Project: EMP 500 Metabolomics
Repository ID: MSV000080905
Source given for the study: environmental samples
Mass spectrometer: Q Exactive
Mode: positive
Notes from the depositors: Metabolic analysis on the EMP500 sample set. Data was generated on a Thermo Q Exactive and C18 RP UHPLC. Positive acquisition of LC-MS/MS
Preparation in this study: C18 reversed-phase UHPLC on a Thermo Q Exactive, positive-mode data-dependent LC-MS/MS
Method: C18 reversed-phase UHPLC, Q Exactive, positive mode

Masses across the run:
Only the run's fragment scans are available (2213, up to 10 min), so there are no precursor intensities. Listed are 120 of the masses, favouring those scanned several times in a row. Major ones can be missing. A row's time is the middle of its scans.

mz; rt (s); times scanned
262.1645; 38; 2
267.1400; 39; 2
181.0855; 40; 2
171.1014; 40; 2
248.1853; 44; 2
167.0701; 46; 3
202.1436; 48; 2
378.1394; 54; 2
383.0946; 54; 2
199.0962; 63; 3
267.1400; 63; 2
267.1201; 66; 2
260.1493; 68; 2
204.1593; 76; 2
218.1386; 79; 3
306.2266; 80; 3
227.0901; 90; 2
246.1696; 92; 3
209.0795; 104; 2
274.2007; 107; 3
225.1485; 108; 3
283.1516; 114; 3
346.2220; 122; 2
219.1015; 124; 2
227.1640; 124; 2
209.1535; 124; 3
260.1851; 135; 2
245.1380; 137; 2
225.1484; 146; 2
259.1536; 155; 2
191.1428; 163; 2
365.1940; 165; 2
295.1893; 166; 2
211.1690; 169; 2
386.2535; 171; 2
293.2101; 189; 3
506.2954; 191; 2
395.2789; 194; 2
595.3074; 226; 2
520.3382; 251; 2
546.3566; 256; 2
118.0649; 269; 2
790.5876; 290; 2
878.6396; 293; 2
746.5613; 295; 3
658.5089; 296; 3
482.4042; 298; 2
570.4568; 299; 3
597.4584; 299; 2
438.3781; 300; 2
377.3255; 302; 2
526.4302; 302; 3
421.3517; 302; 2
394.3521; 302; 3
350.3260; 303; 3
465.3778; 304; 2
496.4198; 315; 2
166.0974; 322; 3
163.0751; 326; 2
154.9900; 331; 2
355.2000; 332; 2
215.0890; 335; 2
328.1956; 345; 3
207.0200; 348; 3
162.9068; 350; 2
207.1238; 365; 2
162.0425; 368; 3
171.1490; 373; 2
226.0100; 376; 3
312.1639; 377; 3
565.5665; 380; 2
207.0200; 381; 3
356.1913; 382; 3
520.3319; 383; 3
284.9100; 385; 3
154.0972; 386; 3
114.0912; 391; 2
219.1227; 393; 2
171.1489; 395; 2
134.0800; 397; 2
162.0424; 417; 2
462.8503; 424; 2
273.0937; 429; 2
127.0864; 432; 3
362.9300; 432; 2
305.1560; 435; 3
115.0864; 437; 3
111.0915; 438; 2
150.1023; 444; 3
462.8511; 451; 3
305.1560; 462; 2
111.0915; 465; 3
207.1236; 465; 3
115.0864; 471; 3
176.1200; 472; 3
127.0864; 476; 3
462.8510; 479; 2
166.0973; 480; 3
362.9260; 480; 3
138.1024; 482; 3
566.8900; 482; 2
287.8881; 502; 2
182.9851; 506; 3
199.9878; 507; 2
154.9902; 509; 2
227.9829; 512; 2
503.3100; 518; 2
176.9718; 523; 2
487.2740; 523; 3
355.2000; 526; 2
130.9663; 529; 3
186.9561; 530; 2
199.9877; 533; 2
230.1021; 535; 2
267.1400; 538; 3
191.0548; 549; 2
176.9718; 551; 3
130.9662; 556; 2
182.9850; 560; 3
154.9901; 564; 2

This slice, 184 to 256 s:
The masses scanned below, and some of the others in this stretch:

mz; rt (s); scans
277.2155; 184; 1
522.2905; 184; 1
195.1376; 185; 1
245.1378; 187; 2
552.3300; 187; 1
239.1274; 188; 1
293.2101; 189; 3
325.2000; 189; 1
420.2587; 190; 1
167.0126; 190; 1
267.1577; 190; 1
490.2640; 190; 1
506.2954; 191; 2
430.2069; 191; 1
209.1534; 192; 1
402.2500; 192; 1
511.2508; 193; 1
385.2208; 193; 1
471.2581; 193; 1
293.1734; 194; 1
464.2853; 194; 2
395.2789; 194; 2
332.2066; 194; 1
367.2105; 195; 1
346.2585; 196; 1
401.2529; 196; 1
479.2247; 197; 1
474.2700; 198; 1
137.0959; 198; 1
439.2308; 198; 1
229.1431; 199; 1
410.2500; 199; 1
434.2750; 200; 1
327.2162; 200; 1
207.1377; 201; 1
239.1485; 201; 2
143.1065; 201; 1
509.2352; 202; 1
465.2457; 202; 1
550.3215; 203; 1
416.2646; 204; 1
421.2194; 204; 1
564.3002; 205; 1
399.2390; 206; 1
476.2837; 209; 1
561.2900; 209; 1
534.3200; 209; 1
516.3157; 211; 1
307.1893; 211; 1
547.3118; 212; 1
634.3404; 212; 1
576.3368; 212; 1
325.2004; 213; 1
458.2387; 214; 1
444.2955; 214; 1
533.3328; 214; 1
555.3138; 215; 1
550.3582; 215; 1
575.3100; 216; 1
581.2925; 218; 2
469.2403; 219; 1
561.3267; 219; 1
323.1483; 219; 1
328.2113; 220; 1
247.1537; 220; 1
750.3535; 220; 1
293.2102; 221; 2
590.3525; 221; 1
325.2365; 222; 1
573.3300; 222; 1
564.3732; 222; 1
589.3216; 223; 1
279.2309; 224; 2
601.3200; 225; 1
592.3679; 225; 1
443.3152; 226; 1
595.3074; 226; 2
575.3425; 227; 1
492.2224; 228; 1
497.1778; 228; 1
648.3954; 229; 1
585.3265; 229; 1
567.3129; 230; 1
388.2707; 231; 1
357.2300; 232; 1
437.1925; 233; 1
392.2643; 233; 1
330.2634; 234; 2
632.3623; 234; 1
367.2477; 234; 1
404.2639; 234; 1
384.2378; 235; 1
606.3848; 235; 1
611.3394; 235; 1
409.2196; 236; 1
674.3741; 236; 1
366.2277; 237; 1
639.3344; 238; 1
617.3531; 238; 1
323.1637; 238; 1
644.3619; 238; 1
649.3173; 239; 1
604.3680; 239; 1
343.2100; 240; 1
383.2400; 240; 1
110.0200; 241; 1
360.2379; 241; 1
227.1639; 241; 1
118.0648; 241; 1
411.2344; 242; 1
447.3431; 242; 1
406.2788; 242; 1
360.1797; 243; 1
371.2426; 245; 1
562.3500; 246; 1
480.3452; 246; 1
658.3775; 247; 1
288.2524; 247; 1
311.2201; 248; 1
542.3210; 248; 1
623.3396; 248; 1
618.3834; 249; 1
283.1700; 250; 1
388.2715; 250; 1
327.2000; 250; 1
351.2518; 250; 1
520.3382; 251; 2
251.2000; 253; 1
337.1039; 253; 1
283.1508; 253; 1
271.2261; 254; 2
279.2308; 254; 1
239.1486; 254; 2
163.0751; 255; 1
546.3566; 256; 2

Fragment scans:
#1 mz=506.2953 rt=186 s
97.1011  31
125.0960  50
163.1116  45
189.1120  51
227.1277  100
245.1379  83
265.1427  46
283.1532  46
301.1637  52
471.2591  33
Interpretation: Tentative composition C24H44NO10+.
Peak assignments:
  471.2591: C24H39O9+ (loss of H2O + NH3)
  301.1637: C15H25O6+
  283.1532: C15H23O5+
  265.1427: C15H21O4+
  245.1379: C12H21O5+
  227.1277: C12H19O4+
  189.1120: C9H17O4+
  163.1116: C11H15O+
  125.0960: C8H13O+
  97.1011: C7H13+

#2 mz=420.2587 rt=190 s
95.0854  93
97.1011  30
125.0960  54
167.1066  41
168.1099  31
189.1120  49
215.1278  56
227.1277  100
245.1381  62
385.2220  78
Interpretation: Tentative composition C20H38NO8+.
Peak assignments:
  385.2220: C20H33O7+ (loss of H2O + NH3)
  245.1381: C12H21O5+
  227.1277: C12H19O4+
  215.1278: C11H19O4+
  189.1120: C9H17O4+
  167.1066: C10H15O2+
  125.0960: C8H13O+
  97.1011: C7H13+
  95.0854: C7H11+

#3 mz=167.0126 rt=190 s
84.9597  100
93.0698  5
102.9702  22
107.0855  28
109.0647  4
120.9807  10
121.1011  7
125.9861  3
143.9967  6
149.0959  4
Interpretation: Reads as calcium adduct ion (CaC5H7N2O2+). A better scan would help confirm this.

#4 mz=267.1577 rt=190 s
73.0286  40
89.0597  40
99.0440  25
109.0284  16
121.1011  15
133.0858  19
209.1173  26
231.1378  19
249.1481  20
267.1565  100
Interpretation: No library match. Tentative formulas, best first: C15H23O4+, score 0.85. Under C15H23O4+: fragment formulas: 249.1481 C15H21O3+, 231.1378 C15H19O2+, 209.1173 C12H17O3+, 121.1011 C9H13+, 109.0284 C6H5O2+, 99.0440 C5H7O2+, 73.0286 C3H5O2+. Losses from the precursor: H2O to 249.1481, 2 H2O to 231.1378, C6H10O4 to 121.1011.

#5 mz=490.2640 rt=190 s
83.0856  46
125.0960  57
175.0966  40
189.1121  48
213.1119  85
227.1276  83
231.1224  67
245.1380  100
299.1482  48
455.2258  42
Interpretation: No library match. Tentative formulas, best first: C23H40NO10+, score 0.89. The first would be C23H36O10 as [M+NH4]+. Under C23H40NO10+: assigned ions: 455.2258 C23H35O9+, 299.1482 C15H23O6+, 245.1380 C12H21O5+, 231.1224 C11H19O5+, 227.1276 C12H19O4+, 213.1119 C11H17O4+, 189.1121 C9H17O4+, 175.0966 C8H15O4+, 125.0960 C8H13O+, 83.0856 C6H11+. Losses from the precursor: H2O + NH3 to 455.2258.

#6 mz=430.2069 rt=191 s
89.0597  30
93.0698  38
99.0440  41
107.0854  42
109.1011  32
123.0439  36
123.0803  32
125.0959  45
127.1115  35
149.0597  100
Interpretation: C20H32NO9+; most likely C20H28O9 as [M+NH4]+. No structure assigned. Class: Benzene and substituted derivatives. A better scan would help confirm this.
Ranked candidates for C20H28O9 [M+NH4]+:
  O=C(CCCC(=O)OCCOCCOC(=O)c1ccccc1)OCCOCCO (in silico), p=10%
  not listed, p=90%
Peak assignments:
  149.0597: C9H9O2+
  127.1115: C8H15O+
  125.0959: C8H13O+
  123.0803: C8H11O+
  123.0439: C7H7O2+
  109.1011: C8H13+
  107.0854: C8H11+
  99.0440: C5H7O2+
  93.0698: C7H9+
  89.0597: C4H9O2+

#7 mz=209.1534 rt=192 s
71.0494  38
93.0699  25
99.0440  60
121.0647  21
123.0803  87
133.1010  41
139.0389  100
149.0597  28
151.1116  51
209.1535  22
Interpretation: C13H21O2+; most likely C13H20O2 as [M+H]+. No structure assigned.
Ranked candidates for C13H20O2 [M+H]+:
  CC(=O)C=CC12OC1(C)CCCC2(C)C, p=11%
  3,5,5-trimethyl-4-(3-oxobutyl)cyclohex-2-en-1-one, CC(=O)CCC1C(C)=CC(=O)CC1(C)C, p=9%
  not listed, p=80%
Peak assignments:
  209.1535: C13H21O2+ precursor
  151.1116: C10H15O+ (loss of C3H6O)
  133.1010: C10H13+ (loss of C3H8O2)
  123.0803: C8H11O+ (loss of C5H10O)
  121.0647: C8H9O+ (loss of C5H12O)
  99.0440: C5H7O2+
  93.0699: C7H9+
  71.0494: C4H7O+

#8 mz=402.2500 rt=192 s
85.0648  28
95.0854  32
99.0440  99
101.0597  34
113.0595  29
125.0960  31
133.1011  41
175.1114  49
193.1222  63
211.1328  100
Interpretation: C20H36NO7+; most likely C20H32O7 as [M+NH4]+. No structure assigned.
Peak assignments:
  211.1328: C12H19O3+
  193.1222: C12H17O2+
  175.1114: C12H15O+
  133.1011: C10H13+
  125.0960: C8H13O+
  113.0595: C6H9O2+
  101.0597: C5H9O2+
  99.0440: C5H7O2+
  95.0854: C7H11+
  85.0648: C5H9O+

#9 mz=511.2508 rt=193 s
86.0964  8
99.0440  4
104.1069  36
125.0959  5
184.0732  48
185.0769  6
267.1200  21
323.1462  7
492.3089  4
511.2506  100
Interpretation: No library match. No confident formula. Low-mass fragments fit 125.0959 C8H13O+, 104.1069 C5H14NO+, 99.0440 C5H7O2+, 86.0964 C5H12N+. Possible markers: 104.1069 (choline).

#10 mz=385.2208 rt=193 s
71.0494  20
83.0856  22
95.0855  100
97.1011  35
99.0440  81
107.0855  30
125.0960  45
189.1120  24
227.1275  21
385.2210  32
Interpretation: Tentative composition C20H33O7+. A better scan would help confirm this.
Peak assignments:
  385.2210: C20H33O7+ precursor
  227.1275: C12H19O4+
  189.1120: C9H17O4+
  125.0960: C8H13O+
  107.0855: C8H11+
  99.0440: C5H7O2+
  97.1011: C7H13+
  95.0855: C7H11+
  83.0856: C6H11+
  71.0494: C4H7O+

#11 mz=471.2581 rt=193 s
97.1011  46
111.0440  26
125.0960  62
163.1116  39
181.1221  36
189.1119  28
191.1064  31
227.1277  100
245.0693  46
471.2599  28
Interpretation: C24H39O9+; most likely C24H38O9 as [M+H]+. No structure assigned.
Peak assignments:
  471.2599: C24H39O9+ precursor
  227.1277: C12H19O4+
  191.1064: C12H15O2+
  189.1119: C9H17O4+
  181.1221: C11H17O2+
  163.1116: C11H15O+
  125.0960: C8H13O+
  111.0440: C6H7O2+
  97.1011: C7H13+

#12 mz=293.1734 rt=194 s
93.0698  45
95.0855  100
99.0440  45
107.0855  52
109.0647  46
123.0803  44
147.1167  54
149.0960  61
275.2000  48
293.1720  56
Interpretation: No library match. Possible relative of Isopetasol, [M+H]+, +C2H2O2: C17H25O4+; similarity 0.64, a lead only. Tentative formulas, best first: C17H25O4+, score 0.85. Under C17H25O4+: assigned ions: 149.0960 C10H13O+, 147.1167 C11H15+, 123.0803 C8H11O+, 109.0647 C7H9O+, 107.0855 C8H11+, 99.0440 C5H7O2+, 95.0855 C7H11+, 93.0698 C7H9+. Losses from the precursor: C6H10O4 to 147.1167.

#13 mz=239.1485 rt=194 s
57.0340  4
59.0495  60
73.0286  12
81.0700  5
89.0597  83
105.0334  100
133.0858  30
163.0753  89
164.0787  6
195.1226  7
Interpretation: Tentatively pentaethylene glycol, OCCOCCOCCOCCOCCO (C10H22O6, [M+H]+). Class: Organooxygen compounds.
Ranked candidates for C10H22O6 [M+H]+:
  pentaethylene glycol, OCCOCCOCCOCCOCCO, p=63%
  not listed, p=37%
Peak assignments:
  195.1226: C8H19O5+ (loss of C2H4O)
  133.0858: C6H13O3+
  105.0334: C7H5O+
  89.0597: C4H9O2+
  81.0700: C6H9+
  73.0286: C3H5O2+
  59.0495: C3H7O+
  57.0340: C3H5O+

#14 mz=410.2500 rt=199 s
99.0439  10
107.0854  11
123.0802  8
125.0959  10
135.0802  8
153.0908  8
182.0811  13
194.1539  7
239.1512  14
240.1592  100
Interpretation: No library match. No confident formula. Low-mass fragments fit 135.0802 C9H11O+, 125.0959 C8H13O+, 123.0802 C8H11O+, 107.0854 C8H11+, 99.0439 C5H7O2+.

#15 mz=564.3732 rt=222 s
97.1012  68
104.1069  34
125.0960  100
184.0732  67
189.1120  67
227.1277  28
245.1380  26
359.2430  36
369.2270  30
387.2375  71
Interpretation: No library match. Tentative formulas, best first: C28H54NO10+, score 0.66. Under C28H54NO10+: fragments: 387.2375 C20H35O7+, 359.2430 C19H35O6+, 245.1380 C12H21O5+, 227.1277 C12H19O4+, 189.1120 C9H17O4+, 125.0960 C8H13O+, 97.1012 C7H13+.

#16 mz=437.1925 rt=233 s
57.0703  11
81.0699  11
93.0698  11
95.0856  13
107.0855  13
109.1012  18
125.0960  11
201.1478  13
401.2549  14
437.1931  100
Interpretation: C21H34KO7+; most likely C21H34O7 as [M+K]+. No structure assigned. A better scan would help confirm this.
Peak assignments:
  437.1931: C21H34KO7+ precursor
  201.1478: C11H21O3+
  125.0960: C8H13O+
  109.1012: C8H13+
  107.0855: C8H11+
  95.0856: C7H11+
  93.0698: C7H9+
  81.0699: C6H9+
  57.0703: C4H9+

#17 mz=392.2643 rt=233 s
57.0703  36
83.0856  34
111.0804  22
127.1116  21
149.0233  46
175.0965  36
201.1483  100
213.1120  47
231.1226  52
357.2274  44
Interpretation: Tentative composition C19H38NO7+.
Peak assignments:
  357.2274: C19H33O6+ (loss of H2O + NH3)
  231.1226: C11H19O5+
  213.1120: C11H17O4+
  201.1483: C11H21O3+
  175.0965: C8H15O4+
  149.0233: C8H5O3+
  127.1116: C8H15O+
  111.0804: C7H11O+
  83.0856: C6H11+
  57.0703: C4H9+

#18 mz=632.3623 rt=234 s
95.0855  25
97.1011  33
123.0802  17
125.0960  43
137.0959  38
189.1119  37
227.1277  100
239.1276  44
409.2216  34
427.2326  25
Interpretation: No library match. Tentative formulas, best first: C31H54NO12+, score 0.50. Under C31H54NO12+: assigned ions: 427.2326 C22H35O8+, 409.2216 C22H33O7+, 239.1276 C13H19O4+, 227.1277 C12H19O4+, 189.1119 C9H17O4+, 137.0959 C9H13O+, 125.0960 C8H13O+, 123.0802 C8H11O+, 97.1011 C7H13+, 95.0855 C7H11+.

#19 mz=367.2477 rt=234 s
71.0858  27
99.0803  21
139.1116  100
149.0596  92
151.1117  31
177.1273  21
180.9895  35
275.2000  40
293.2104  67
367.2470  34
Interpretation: Composition C21H35O5+; not identified further. A better scan would help confirm this.
Peak assignments:
  367.2470: C21H35O5+ precursor
  293.2104: C18H29O3+ (loss of C3H6O2)
  275.2000: C18H27O2+ (loss of C3H8O3)
  177.1273: C12H17O+
  151.1117: C10H15O+
  149.0596: C9H9O2+
  139.1116: C9H15O+
  99.0803: C6H11O+
  71.0858: C5H11+

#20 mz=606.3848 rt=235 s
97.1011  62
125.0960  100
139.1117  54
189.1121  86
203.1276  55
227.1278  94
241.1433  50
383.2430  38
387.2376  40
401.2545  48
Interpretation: Tentative composition C30H56NO11+.
Peak assignments:
  401.2545: C21H37O7+
  387.2376: C20H35O7+
  383.2430: C21H35O6+
  241.1433: C13H21O4+
  227.1278: C12H19O4+
  203.1276: C10H19O4+
  189.1121: C9H17O4+
  139.1117: C9H15O+
  125.0960: C8H13O+
  97.1011: C7H13+

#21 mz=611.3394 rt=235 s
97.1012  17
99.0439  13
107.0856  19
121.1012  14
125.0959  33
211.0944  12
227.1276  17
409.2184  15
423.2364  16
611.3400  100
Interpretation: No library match. No confident formula. Low-mass fragments fit 125.0959 C8H13O+, 121.1012 C9H13+, 107.0856 C8H11+, 99.0439 C5H7O2+, 97.1012 C7H13+.

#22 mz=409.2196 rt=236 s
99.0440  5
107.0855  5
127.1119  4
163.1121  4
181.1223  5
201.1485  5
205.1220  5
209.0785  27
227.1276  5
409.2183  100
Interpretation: Tentative composition C20H34NaO7+. This ion alone may not settle the call.
Peak assignments:
  409.2183: C20H34NaO7+ precursor
  227.1276: C12H19O4+
  209.0785: C9H14NaO4+
  205.1220: C13H17O2+
  201.1485: C11H21O3+
  181.1223: C11H17O2+
  163.1121: C11H15O+
  127.1119: C8H15O+
  107.0855: C8H11+
  99.0440: C5H7O2+

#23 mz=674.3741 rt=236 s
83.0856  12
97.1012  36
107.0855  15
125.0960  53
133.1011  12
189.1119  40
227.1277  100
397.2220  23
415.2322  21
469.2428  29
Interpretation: Tentative composition C33H56NO13+. This ion alone may not settle the call.
Peak assignments:
  469.2428: C24H37O9+
  415.2322: C21H35O8+
  397.2220: C21H33O7+
  227.1277: C12H19O4+
  189.1119: C9H17O4+
  133.1011: C10H13+
  125.0960: C8H13O+
  107.0855: C8H11+
  97.1012: C7H13+
  83.0856: C6H11+

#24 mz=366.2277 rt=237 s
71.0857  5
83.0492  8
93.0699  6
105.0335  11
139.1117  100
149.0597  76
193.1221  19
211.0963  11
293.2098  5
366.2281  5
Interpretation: Tentative composition C20H32NO5+.
Peak assignments:
  366.2281: C20H32NO5+ precursor
  293.2098: C18H29O3+ (loss of C2H3NO2)
  211.0963: C11H15O4+
  193.1221: C12H17O2+
  149.0597: C9H9O2+
  139.1117: C9H15O+
  105.0335: C7H5O+
  93.0699: C7H9+
  83.0492: C5H7O+
  71.0857: C5H11+

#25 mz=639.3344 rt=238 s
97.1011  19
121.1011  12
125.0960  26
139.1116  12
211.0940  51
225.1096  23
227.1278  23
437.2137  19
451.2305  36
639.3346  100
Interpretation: Tentative composition C31H52NaO12+.
Peak assignments:
  639.3346: C31H52NaO12+ precursor
  437.2137: C21H34NaO8+
  227.1278: C12H19O4+
  225.1096: C10H18NaO4+
  211.0940: C9H16NaO4+
  139.1116: C9H15O+
  125.0960: C8H13O+
  121.1011: C9H13+
  97.1011: C7H13+

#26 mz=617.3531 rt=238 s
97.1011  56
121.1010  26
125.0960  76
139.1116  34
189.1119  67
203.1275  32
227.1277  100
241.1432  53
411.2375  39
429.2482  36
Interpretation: Tentative composition C31H53O12+.
Peak assignments:
  429.2482: C22H37O8+
  411.2375: C22H35O7+
  241.1432: C13H21O4+
  227.1277: C12H19O4+
  203.1275: C10H19O4+
  189.1119: C9H17O4+
  139.1116: C9H15O+
  125.0960: C8H13O+
  121.1010: C9H13+
  97.1011: C7H13+

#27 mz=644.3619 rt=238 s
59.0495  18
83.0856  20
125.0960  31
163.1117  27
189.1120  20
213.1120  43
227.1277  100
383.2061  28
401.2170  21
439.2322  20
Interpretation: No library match. Tentative formulas, best first: C32H54NO12+, score 0.23. Low-mass fragments fit 163.1117 C11H15O+, 125.0960 C8H13O+, 83.0856 C6H11+, 59.0495 C3H7O+.

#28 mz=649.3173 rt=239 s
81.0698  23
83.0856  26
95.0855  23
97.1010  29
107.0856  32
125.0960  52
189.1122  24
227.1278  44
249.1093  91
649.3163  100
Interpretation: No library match. Tentative formulas, best first: C32H50NaO12+, score 0.16. Low-mass fragments fit 125.0960 C8H13O+, 107.0856 C8H11+, 97.1010 C7H13+, 95.0855 C7H11+, 83.0856 C6H11+, 81.0698 C6H9+.

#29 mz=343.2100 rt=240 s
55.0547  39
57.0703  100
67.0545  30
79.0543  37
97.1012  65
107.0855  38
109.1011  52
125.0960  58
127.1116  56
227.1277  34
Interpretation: C18H31O6+; most likely C18H30O6 as [M+H]+. No structure assigned.
Peak assignments:
  227.1277: C12H19O4+
  127.1116: C8H15O+
  125.0960: C8H13O+
  109.1011: C8H13+
  107.0855: C8H11+
  97.1012: C7H13+
  79.0543: C6H7+
  67.0545: C5H7+
  57.0703: C4H9+
  55.0547: C4H7+

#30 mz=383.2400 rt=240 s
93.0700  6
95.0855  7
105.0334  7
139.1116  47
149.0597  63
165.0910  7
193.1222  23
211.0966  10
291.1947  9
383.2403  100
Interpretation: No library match. Tentative formulas, best first: C19H36NaO6+, score 0.10. Low-mass fragments fit 139.1116 C9H15O+, 95.0855 C7H11+, 93.0700 C7H9+.

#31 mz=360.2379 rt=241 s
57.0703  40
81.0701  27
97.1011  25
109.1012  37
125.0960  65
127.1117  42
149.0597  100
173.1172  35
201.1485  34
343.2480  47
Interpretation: Appears at about the same time as scan 29, and the two masses fit one molecule, C18H30O6, as [M+H]+ there and [M+NH4]+ here. So this ion is probably C18H34NO6+.
Peak assignments:
  201.1485: C11H21O3+
  173.1172: C9H17O3+
  149.0597: C9H9O2+
  127.1117: C8H15O+
  125.0960: C8H13O+
  109.1012: C8H13+
  97.1011: C7H13+
  81.0701: C6H9+
  57.0703: C4H9+

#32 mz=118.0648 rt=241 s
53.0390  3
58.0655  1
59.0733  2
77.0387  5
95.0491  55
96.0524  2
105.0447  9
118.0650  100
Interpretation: Tentative composition C8H8N+.

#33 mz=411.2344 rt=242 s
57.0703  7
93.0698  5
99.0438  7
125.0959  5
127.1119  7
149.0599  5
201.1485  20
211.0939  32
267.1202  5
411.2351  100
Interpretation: Tentative composition C20H36NaO7+.
Peak assignments:
  411.2351: C20H36NaO7+ precursor
  267.1202: C12H20NaO5+
  211.0939: C9H16NaO4+
  201.1485: C11H21O3+
  149.0599: C9H9O2+
  127.1119: C8H15O+
  125.0959: C8H13O+
  99.0438: C5H7O2+
  93.0698: C7H9+
  57.0703: C4H9+

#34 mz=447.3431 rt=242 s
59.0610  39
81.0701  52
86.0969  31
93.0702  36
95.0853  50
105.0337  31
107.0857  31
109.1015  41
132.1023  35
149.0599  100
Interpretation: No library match. Tentative formulas, best first: C23H47N2O6+, score 0.45. Low-mass fragments fit 132.1023 C6H14NO2+, 109.1015 C8H13+, 107.0857 C8H11+, 95.0853 C7H11+, 93.0702 C7H9+, 86.0969 C5H12N+, 81.0701 C6H9+, 59.0610 C2H7N2+. Possible markers: 86.0969 (leucine or isoleucine immonium).

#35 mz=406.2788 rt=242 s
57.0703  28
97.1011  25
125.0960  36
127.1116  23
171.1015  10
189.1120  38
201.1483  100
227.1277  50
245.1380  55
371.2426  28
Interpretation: Tentative composition C20H40NO7+.
Peak assignments:
  371.2426: C20H35O6+ (loss of H2O + NH3)
  245.1380: C12H21O5+
  201.1483: C11H21O3+
  189.1120: C9H17O4+
  171.1015: C9H15O3+
  127.1116: C8H15O+
  125.0960: C8H13O+
  97.1011: C7H13+
  57.0703: C4H9+

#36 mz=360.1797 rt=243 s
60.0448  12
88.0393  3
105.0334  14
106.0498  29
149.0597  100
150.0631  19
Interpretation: Tentative composition C20H26NO5+.
Peak assignments:
  149.0597: C9H9O2+
  106.0498: C3H8NO3+
  105.0334: C7H5O+
  60.0448: C2H6NO+

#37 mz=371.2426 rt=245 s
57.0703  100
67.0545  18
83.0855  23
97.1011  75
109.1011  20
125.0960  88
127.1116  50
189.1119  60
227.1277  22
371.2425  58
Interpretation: Tentative composition C20H35O6+.
Peak assignments:
  371.2425: C20H35O6+ precursor
  227.1277: C12H19O4+
  189.1119: C9H17O4+
  127.1116: C8H15O+
  125.0960: C8H13O+
  109.1011: C8H13+
  97.1011: C7H13+
  83.0855: C6H11+
  67.0545: C5H7+
  57.0703: C4H9+

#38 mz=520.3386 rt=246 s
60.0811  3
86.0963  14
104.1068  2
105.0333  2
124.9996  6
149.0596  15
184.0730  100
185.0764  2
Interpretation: Level 3: LPC 18:2 | C26H50NO7P | [M+H]+.
Peak assignments:
  184.0730: C5H15NO4P+
  149.0596: C9H9O2+
  124.9996: C2H6O4P+
  86.0963: C5H12N+

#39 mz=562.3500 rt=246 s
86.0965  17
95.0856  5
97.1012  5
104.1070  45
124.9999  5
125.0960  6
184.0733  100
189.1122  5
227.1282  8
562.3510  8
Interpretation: Probably PC 20:2, C28H52NO8P, as [M+H]+.
Peak assignments:
  562.3510: C28H53NO8P+ precursor
  227.1282: C12H19O4+
  189.1122: C9H17O4+
  184.0733: C5H15NO4P+
  125.0960: C8H13O+
  124.9999: C2H6O4P+
  104.1070: C5H14NO+
  97.1012: C7H13+
  95.0856: C7H11+
  86.0965: C5H12N+

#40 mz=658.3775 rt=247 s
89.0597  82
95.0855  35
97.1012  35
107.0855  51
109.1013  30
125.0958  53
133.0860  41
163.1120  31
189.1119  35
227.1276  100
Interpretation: Tentative composition C33H56NO12+. This spectrum alone may not be enough to confirm it.
Peak assignments:
  227.1276: C12H19O4+
  189.1119: C9H17O4+
  163.1120: C11H15O+
  133.0860: C6H13O3+
  125.0958: C8H13O+
  109.1013: C8H13+
  107.0855: C8H11+
  97.1012: C7H13+
  95.0855: C7H11+
  89.0597: C4H9O2+

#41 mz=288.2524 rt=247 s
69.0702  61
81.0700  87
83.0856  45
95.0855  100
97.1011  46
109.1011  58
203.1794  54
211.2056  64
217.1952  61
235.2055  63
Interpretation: C16H34NO3+; most likely C16H30O3 as [M+NH4]+. No structure assigned.
Peak assignments:
  235.2055: C16H27O+ (loss of 2 H2O + NH3)
  217.1952: C16H25+
  211.2056: C14H27O+ (loss of C2H7NO2)
  203.1794: C15H23+
  109.1011: C8H13+
  97.1011: C7H13+
  95.0855: C7H11+
  83.0856: C6H11+
  81.0700: C6H9+
  69.0702: C5H9+

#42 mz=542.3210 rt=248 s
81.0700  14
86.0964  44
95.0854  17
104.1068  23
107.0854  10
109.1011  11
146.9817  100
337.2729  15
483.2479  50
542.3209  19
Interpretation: Appears at about the same time as scan 38, and the two masses fit one molecule, C26H50NO7P, as [M+H]+ there and [M+Na]+ here. That would make the ion C26H50NNaO7P+.
Peak assignments:
  542.3209: C26H50NNaO7P+ precursor
  483.2479: C23H41NaO7P+ (loss of C3H9N)
  337.2729: C21H37O3+
  146.9817: C2H5NaO4P+
  109.1011: C8H13+
  107.0854: C8H11+
  104.1068: C5H14NO+
  95.0854: C7H11+
  86.0964: C5H12N+
  81.0700: C6H9+

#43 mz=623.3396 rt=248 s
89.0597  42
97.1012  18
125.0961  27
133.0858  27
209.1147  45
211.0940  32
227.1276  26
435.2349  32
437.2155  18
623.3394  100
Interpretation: C31H52NaO11+; most likely C31H52O11 as [M+Na]+. No structure assigned.
Peak assignments:
  623.3394: C31H52NaO11+ precursor
  435.2349: C22H36NaO7+
  227.1276: C12H19O4+
  211.0940: C9H16NaO4+
  209.1147: C10H18NaO3+
  133.0858: C6H13O3+
  125.0961: C8H13O+
  97.1012: C7H13+
  89.0597: C4H9O2+

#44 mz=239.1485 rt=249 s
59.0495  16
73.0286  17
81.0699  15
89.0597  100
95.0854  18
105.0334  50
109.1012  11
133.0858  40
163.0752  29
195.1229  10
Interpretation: Likely pentaethylene glycol, OCCOCCOCCOCCOCCO or a close isomer (C10H22O6, [M+H]+). Class: Organooxygen compounds.
Ranked candidates for C10H22O6 [M+H]+:
  pentaethylene glycol, OCCOCCOCCOCCOCCO, p=32%
  not listed, p=68%
Peak assignments:
  195.1229: C8H19O5+ (loss of C2H4O)
  133.0858: C6H13O3+
  109.1012: C8H13+
  105.0334: C7H5O+
  95.0854: C7H11+
  89.0597: C4H9O2+
  81.0699: C6H9+
  73.0286: C3H5O2+
  59.0495: C3H7O+

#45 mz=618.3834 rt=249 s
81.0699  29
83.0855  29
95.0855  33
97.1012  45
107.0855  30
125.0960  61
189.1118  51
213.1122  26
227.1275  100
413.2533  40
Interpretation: Elutes with scan 43, and together they fit one molecule, C31H52O11, as [M+Na]+ there and [M+NH4]+ here. So this ion is probably C31H56NO11+.
Peak assignments:
  413.2533: C22H37O7+
  227.1275: C12H19O4+
  213.1122: C11H17O4+
  189.1118: C9H17O4+
  125.0960: C8H13O+
  107.0855: C8H11+
  97.1012: C7H13+
  95.0855: C7H11+
  83.0855: C6H11+
  81.0699: C6H9+

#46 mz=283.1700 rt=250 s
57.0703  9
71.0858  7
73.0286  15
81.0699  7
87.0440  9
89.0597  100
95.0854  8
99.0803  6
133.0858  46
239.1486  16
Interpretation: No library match. No confident formula. Low-mass fragments fit 133.0858 C6H13O3+, 99.0803 C6H11O+, 95.0854 C7H11+, 89.0597 C4H9O2+, 87.0440 C4H7O2+, 81.0699 C6H9+, 73.0286 C3H5O2+, 71.0858 C5H11+, 57.0703 C4H9+. Possible markers: 133.0858 (polyethylene glycol unit), 89.0597 (polyethylene glycol unit).

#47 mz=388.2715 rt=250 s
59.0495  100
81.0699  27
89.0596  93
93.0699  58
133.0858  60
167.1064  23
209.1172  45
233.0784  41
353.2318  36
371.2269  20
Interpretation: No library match. No confident formula. Low-mass fragments fit 133.0858 C6H13O3+, 93.0699 C7H9+, 89.0596 C4H9O2+, 81.0699 C6H9+, 59.0495 C3H7O+. Possible markers: 133.0858 (polyethylene glycol unit), 89.0596 (polyethylene glycol unit).

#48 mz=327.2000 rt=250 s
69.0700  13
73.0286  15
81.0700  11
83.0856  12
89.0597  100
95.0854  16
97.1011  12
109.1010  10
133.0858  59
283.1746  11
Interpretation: [M+H]+ of C14H30O8, probably heptaethylene glycol, OCCOCCOCCOCCOCCOCCOCCO.
Ranked candidates for C14H30O8 [M+H]+:
  heptaethylene glycol, OCCOCCOCCOCCOCCOCCOCCO, p=81%
  not listed, p=19%
Peak assignments:
  283.1746: C12H27O7+ (loss of C2H4O)
  133.0858: C6H13O3+ (*CCOCCOCCO)
  109.1010: C8H13+
  97.1011: C7H13+
  95.0854: C7H11+
  89.0597: C4H9O2+ (*CCOCCO)
  83.0856: C6H11+
  81.0700: C6H9+
  73.0286: C3H5O2+
  69.0700: C5H9+

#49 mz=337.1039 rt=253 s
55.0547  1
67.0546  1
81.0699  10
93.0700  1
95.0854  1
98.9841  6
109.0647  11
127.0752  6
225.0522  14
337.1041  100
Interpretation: C18H18NaO5+; most likely C18H18O5 as [M+Na]+. No structure assigned. A better scan would help confirm this.
Peak assignments:
  337.1041: C18H18NaO5+ precursor
  225.0522: C12H10NaO3+
  127.0752: C7H11O2+
  109.0647: C7H9O+
  95.0854: C7H11+
  93.0700: C7H9+
  81.0699: C6H9+
  67.0546: C5H7+
  55.0547: C4H7+

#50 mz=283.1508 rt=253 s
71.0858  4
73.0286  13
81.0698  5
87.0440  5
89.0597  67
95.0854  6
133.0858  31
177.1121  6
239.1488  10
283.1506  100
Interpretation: Tentative composition C13H24NaO5+. This ion alone may not settle the call.
Peak assignments:
  283.1506: C13H24NaO5+ precursor
  177.1121: C8H17O4+
  133.0858: C6H13O3+
  95.0854: C7H11+
  89.0597: C4H9O2+
  87.0440: C4H7O2+
  81.0698: C6H9+
  73.0286: C3H5O2+
  71.0858: C5H11+

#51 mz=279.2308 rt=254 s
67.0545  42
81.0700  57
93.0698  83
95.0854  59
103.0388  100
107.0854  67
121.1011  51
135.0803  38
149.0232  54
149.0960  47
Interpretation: Composition C18H31O2+; not identified further.
Peak assignments:
  149.0960: C10H13O+
  135.0803: C9H11O+
  121.1011: C9H13+
  107.0854: C8H11+
  95.0854: C7H11+
  93.0698: C7H9+
  81.0700: C6H9+
  67.0545: C5H7+

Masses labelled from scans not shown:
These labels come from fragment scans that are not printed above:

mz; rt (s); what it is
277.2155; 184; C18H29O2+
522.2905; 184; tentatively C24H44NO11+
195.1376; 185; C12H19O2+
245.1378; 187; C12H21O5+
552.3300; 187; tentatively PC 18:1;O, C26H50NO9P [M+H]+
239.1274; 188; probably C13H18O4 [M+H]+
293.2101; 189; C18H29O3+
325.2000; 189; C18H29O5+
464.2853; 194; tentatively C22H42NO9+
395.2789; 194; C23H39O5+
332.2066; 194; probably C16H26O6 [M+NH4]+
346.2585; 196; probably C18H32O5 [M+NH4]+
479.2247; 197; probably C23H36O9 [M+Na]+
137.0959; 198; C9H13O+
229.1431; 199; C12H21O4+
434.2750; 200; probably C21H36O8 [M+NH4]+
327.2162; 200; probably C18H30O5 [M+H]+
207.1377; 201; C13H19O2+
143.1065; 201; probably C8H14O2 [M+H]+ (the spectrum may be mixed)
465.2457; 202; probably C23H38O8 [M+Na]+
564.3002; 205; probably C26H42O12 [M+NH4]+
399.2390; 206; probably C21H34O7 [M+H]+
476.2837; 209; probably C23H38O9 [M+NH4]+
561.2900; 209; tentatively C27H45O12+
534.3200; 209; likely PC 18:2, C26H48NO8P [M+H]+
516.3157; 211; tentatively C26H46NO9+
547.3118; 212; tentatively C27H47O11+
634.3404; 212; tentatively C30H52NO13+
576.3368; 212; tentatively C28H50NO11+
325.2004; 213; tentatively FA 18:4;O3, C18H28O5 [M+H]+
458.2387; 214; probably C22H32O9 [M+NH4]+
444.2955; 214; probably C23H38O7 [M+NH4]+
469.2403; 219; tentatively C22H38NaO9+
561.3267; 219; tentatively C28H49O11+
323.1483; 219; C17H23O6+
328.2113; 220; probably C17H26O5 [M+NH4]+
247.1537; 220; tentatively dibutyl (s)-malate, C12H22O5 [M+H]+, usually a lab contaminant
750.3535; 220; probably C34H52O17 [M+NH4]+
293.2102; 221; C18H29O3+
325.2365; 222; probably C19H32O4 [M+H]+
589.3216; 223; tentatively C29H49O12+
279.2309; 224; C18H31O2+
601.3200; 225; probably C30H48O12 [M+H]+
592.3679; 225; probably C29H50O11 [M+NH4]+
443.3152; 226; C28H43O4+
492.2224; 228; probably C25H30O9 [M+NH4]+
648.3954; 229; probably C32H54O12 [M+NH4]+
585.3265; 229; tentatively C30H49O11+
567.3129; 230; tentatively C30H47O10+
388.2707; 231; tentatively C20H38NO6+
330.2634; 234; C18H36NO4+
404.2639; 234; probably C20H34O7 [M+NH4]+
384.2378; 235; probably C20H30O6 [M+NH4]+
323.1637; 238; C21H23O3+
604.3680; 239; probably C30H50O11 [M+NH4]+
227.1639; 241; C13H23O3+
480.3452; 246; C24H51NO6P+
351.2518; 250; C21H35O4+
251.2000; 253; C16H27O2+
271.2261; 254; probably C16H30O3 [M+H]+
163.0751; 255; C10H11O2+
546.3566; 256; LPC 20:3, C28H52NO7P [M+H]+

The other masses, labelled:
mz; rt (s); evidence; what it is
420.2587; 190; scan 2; tentatively C20H38NO8+
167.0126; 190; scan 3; probably a calcium adduct ion
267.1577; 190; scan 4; not assigned
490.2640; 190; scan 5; not assigned
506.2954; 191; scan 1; tentatively C24H44NO10+
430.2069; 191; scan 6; probably C20H28O9 [M+NH4]+
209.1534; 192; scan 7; probably C13H20O2 [M+H]+
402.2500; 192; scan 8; probably C20H32O7 [M+NH4]+
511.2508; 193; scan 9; not assigned
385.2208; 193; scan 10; tentatively C20H33O7+
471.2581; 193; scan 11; probably C24H38O9 [M+H]+
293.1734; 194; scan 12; not assigned
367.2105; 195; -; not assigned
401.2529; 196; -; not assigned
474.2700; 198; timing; probably [M+NH4]+ of the molecule that gives 479.2247 (C23H36O9)
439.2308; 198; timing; probably [M+Na]+ of the molecule that gives 434.2750 (C21H36O8)
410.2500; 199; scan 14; not assigned
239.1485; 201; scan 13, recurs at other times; tentatively pentaethylene glycol, C10H22O6 [M+H]+, usually a lab contaminant (perhaps background, or a peak's tail)
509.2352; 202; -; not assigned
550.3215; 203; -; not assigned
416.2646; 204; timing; probably [M+NH4]+ of the molecule that gives 399.2390 (C21H34O7)
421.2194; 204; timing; probably [M+Na]+ of the molecule that gives 399.2390 (C21H34O7)
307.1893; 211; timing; probably [M+H-H2O]+ of the molecule that gives 325.2004 (tentatively FA 18:4;O3)
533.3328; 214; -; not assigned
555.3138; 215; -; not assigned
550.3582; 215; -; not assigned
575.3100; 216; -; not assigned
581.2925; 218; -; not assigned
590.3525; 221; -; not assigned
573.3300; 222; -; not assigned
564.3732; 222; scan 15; not assigned
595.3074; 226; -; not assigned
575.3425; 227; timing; probably [M+H]+ of the molecule that gives 592.3679 (C29H50O11)
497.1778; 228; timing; probably [M+Na]+ of the molecule that gives 492.2224 (C25H30O9)
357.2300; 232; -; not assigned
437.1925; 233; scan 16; probably C21H34O7 [M+K]+
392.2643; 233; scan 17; tentatively C19H38NO7+
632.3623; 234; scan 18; not assigned
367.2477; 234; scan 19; probably C21H35O5+
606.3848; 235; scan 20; tentatively C30H56NO11+
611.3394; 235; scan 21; not assigned
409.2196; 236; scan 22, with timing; probably [M+Na]+ of the molecule that gives 404.2639 (C20H34O7)
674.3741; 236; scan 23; tentatively C33H56NO13+
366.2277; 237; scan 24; tentatively C20H32NO5+
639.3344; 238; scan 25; tentatively C31H52NaO12+
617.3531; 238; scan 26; tentatively C31H53O12+
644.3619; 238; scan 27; not assigned
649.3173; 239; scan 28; not assigned
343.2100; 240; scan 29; probably C18H30O6 [M+H]+
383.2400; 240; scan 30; not assigned
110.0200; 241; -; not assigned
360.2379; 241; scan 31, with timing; probably [M+NH4]+ of the molecule that gives 343.2100 (C18H30O6)
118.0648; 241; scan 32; tentatively C8H8N+
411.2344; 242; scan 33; tentatively C20H36NaO7+
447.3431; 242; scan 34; not assigned
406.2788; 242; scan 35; tentatively C20H40NO7+
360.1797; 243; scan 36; tentatively C20H26NO5+
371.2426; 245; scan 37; tentatively C20H35O6+
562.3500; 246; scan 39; likely PC 20:2, C28H52NO8P [M+H]+
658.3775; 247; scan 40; tentatively C33H56NO12+
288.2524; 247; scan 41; probably C16H30O3 [M+NH4]+
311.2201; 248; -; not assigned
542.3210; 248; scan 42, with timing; probably [M+Na]+ of the molecule that gives 520.3382 (LPC 18:2)
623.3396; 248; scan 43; probably C31H52O11 [M+Na]+
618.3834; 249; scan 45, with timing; probably [M+NH4]+ of the molecule that gives 623.3396 (C31H52O11)
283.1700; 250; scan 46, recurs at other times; not assigned (perhaps background, or a peak's tail)
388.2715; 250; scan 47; not assigned
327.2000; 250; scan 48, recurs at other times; likely heptaethylene glycol, C14H30O8 [M+H]+, usually a lab contaminant (perhaps background, or a peak's tail)
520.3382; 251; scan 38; LPC 18:2, C26H50NO7P [M+H]+
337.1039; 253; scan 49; probably C18H18O5 [M+Na]+
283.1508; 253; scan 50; tentatively C13H24NaO5+
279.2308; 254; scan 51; C18H31O2+
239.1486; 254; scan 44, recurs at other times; likely pentaethylene glycol or an isomer, C10H22O6 [M+H]+, usually a lab contaminant (perhaps background, or a peak's tail)

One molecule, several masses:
- At 197 s, 2 masses probably come from one molecule, C23H36O9: 479.2247 [M+Na]+ and 474.2700 [M+NH4]+.
- At 200 s, 2 masses probably come from one molecule, C21H36O8: 434.2750 [M+NH4]+ and 439.2308 [M+Na]+.
- At 206 s, 3 masses probably come from one molecule, C21H34O7: 399.2390 [M+H]+, 421.2194 [M+Na]+ and 416.2646 [M+NH4]+.
- At 213 s, 2 masses probably come from one molecule, tentatively FA 18:4;O3 (C18H28O5): 325.2004 [M+H]+ and 307.1893 [M+H-H2O]+.
- At 225 s, 2 masses probably come from one molecule, C29H50O11: 592.3679 [M+NH4]+ and 575.3425 [M+H]+.
- At 228 s, 2 masses probably come from one molecule, C25H30O9: 492.2224 [M+NH4]+ and 497.1778 [M+Na]+.
- At 234 s, 2 masses probably come from one molecule, C20H34O7: 404.2639 [M+NH4]+ and 409.2196 [M+Na]+.
- At 240 s, 2 masses probably come from one molecule, C18H30O6: 343.2100 [M+H]+ and 360.2379 [M+NH4]+.
- At 248 s, 2 masses probably come from one molecule, C31H52O11: 623.3396 [M+Na]+ and 618.3834 [M+NH4]+.
- At 251 s, 2 masses probably come from one molecule, LPC 18:2 (C26H50NO7P): 520.3382 [M+H]+ and 542.3210 [M+Na]+.